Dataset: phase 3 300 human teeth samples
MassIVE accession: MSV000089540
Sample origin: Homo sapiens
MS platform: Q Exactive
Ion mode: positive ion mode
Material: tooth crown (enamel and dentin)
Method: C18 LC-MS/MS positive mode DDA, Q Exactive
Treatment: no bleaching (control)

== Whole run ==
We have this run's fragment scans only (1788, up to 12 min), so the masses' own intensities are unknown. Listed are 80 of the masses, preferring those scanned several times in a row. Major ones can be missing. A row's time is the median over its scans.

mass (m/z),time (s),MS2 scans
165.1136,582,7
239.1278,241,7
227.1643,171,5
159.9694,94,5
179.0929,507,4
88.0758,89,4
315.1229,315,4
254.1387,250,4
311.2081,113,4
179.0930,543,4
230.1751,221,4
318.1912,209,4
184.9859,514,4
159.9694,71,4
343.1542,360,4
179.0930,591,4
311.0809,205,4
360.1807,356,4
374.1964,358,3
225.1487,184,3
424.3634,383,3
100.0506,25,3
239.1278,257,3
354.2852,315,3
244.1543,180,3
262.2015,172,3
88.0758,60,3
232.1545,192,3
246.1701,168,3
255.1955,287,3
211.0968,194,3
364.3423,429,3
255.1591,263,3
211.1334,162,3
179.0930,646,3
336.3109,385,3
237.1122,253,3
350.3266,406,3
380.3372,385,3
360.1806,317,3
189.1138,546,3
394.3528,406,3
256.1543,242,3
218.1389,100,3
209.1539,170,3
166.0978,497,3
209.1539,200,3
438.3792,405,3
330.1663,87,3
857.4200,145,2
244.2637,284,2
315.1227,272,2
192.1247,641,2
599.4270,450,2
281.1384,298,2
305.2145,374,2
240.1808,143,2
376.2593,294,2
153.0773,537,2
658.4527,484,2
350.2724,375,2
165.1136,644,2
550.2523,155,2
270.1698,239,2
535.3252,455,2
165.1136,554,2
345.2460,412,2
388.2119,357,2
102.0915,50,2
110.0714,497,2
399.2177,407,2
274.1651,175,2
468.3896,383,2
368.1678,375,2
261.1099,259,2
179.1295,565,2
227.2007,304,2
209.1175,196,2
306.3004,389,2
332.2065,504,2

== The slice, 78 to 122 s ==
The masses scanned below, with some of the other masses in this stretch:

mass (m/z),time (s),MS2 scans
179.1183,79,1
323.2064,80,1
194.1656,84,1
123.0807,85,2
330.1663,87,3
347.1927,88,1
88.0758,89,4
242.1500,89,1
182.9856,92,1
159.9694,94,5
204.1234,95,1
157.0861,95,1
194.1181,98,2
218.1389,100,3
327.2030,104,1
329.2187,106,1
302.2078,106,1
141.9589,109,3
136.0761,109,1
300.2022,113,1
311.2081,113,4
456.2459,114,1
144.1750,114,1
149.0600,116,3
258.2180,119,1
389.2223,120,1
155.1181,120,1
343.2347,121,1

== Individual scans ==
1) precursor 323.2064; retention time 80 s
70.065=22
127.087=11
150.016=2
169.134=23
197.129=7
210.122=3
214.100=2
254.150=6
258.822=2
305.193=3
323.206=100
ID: By mass alone: 127.087 C6H11N2O+, 70.065 C4H8N+. Commonly read as 70.065 (proline immonium), though other structures fit. Ranked ion formulas (unconfirmed): C16H27N4O3+ 0.11.

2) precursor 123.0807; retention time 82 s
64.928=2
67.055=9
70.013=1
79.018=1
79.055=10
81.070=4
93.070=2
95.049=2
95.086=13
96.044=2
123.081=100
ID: Ion C8H11O+, likely [M+H]+ of C8H10O; structure open.
Annotated peaks:
123.081 precursor
95.086 C7H11+ loss of CO
95.049 C6H7O+ loss of C2H4
93.070 C7H9+ loss of CH2O
81.070 C6H9+ loss of C2H2O
79.055 C6H7+ loss of C2H4O
79.018 C5H3O+ loss of C3H8
67.055 C5H7+ loss of C3H4O

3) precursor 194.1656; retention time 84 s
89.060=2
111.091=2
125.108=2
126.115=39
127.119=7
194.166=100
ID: Tentative composition C11H20N3+. Another ion of the same compound would help confirm this.
Annotated peaks:
194.166 precursor
125.108 C7H13N2+ loss of C4H7N
111.091 C6H11N2+ loss of C5H9N

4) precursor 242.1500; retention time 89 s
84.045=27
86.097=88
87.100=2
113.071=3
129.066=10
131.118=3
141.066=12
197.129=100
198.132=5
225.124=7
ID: [M+H]+ of C11H19N3O3; a weak lead is CC(C)CC1NC(=O)C(CCC(N)=O)NC1=O or something close to it.
Annotated peaks:
225.124 C11H17N2O3+ loss of NH3
197.129 C10H17N2O2+ loss of CH3NO
141.066 C6H9N2O2+
129.066 C5H9N2O2+
86.097 C5H12N+
84.045 C4H6NO+

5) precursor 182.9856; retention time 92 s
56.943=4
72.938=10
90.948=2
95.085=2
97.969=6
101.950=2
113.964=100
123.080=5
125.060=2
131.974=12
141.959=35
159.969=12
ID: Reads as inorganic or metal-containing ion.

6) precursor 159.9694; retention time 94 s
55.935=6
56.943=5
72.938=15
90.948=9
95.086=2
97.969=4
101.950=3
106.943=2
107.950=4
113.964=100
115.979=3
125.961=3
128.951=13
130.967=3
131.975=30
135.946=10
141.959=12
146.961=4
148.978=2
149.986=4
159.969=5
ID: Reads as inorganic or metal-containing ion.

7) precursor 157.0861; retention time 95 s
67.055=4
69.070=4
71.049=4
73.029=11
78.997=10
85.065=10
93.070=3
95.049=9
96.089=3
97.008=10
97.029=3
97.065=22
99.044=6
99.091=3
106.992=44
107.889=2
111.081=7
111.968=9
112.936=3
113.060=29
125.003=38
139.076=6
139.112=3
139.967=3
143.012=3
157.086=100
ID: Composition C8H13O3+; not identified further.

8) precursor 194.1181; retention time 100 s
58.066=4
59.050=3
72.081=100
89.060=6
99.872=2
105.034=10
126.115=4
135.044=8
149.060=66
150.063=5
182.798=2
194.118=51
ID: Ion C11H16NO2+, likely [M+H]+ of C11H15NO2; structure open.
Possible structures for C11H15NO2 [M+H]+ (probability):
0.40 2-(Dimethylamino)ethyl benzoate, CN(C)CCOC(=O)c1ccccc1
0.60 something else
Annotated peaks:
194.118 precursor
149.060 C9H9O2+ loss of C2H7N
135.044 C8H7O2+ loss of C3H9N
105.034 C7H5O+ loss of C4H11NO
72.081 C4H10N+
58.066 C3H8N+

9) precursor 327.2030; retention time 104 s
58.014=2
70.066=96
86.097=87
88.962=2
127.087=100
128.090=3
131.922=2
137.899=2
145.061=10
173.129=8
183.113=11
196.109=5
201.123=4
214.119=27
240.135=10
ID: Ion C15H27N4O4+, likely [M+H]+ of C15H26N4O4; structure open.
Annotated peaks:
240.135 C11H18N3O3+ loss of C4H9NO
214.119 C9H16N3O3+
201.123 C9H17N2O3+
196.109 C9H14N3O2+
183.113 C9H15N2O2+
173.129 C8H17N2O2+
145.061 C5H9N2O3+
127.087 C6H11N2O+
86.097 C5H12N+
70.066 C4H8N+

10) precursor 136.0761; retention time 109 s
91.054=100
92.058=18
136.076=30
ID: Composition C8H10NO+; not identified further. A better scan would help confirm this.
Annotated peaks:
136.076 precursor
91.054 C7H7+ loss of CH3NO

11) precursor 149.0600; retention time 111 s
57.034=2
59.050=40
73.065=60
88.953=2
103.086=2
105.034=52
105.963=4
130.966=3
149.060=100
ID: Composition C9H9O2+; not identified further.

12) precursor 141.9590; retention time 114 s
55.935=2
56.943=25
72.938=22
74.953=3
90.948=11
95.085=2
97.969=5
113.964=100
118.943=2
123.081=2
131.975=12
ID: Reads as inorganic or metal-containing ion.

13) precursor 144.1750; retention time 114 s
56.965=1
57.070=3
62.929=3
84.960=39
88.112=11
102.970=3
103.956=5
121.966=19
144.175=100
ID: Tentative composition C9H22N+.

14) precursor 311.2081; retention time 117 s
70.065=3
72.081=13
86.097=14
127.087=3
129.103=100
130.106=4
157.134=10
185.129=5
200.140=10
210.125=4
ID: Tentative composition C15H27N4O3+. Another ion of the same compound would help confirm this.
Annotated peaks:
200.140 C9H18N3O2+
185.129 C9H17N2O2+
157.134 C8H17N2O+
129.103 C6H13N2O+
86.097 C5H12N+
72.081 C4H10N+

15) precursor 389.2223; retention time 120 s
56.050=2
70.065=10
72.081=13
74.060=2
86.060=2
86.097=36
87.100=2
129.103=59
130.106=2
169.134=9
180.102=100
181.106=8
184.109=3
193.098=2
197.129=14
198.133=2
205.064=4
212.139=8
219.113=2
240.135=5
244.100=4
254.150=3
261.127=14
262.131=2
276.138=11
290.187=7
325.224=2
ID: By mass alone: 169.134 C9H17N2O+, 86.097 C5H12N+, 72.081 C4H10N+, 70.065 C4H8N+. Commonly read as 86.097 (leucine or isoleucine immonium), though other structures fit. Ranked ion formulas (unconfirmed): C17H33N4O4S+ 0.16.

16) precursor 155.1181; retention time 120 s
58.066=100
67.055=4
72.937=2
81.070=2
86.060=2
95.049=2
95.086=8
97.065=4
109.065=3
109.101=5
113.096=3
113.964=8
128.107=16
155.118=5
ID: Ion C8H15N2O+, likely [M+H]+ of C8H14N2O; structure open.
Annotated peaks:
155.118 precursor
128.107 C7H14NO+ loss of HCN
97.065 C6H9O+ loss of C2H6N2
95.086 C7H11+ loss of CH4N2O
58.066 C3H8N+ loss of C5H7NO

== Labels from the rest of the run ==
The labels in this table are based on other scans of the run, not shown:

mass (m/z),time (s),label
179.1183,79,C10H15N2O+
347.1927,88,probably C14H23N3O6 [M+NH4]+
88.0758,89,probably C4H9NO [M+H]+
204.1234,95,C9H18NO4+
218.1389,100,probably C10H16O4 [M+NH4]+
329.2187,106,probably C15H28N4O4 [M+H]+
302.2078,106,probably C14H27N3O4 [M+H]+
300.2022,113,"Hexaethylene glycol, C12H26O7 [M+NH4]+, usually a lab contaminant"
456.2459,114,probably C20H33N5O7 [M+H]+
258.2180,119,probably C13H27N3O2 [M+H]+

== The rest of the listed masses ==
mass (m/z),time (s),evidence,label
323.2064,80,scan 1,not assigned
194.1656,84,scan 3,tentatively C11H20N3+
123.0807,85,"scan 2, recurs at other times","probably C8H10O [M+H]+ (perhaps background, or a peak's tail)"
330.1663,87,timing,probably [M+H]+ of the molecule that gives 347.1927 (C14H23N3O6)
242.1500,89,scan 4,"tentatively CC(C)CC1NC(=O)C(CCC(N)=O)NC1=O or an isomer, C11H19N3O3 [M+H]+"
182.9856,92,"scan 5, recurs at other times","probably an inorganic or metal-containing ion (perhaps background, or a peak's tail)"
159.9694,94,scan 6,probably an inorganic or metal-containing ion
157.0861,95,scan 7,probably C8H13O3+
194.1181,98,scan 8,probably C11H15NO2 [M+H]+
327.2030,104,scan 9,probably C15H26N4O4 [M+H]+
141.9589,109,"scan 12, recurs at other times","probably an inorganic or metal-containing ion (perhaps background, or a peak's tail)"
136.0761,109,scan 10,probably C8H10NO+
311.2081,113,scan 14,tentatively C15H27N4O3+
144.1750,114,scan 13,tentatively C9H22N+
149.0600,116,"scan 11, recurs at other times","probably C9H9O2+ (perhaps background, or a peak's tail)"
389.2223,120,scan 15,not assigned
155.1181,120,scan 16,probably C8H14N2O [M+H]+
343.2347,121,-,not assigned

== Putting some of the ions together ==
- At 88 s, 2 masses probably come from one molecule, C14H23N3O6: 347.1927 [M+NH4]+ and 330.1663 [M+H]+.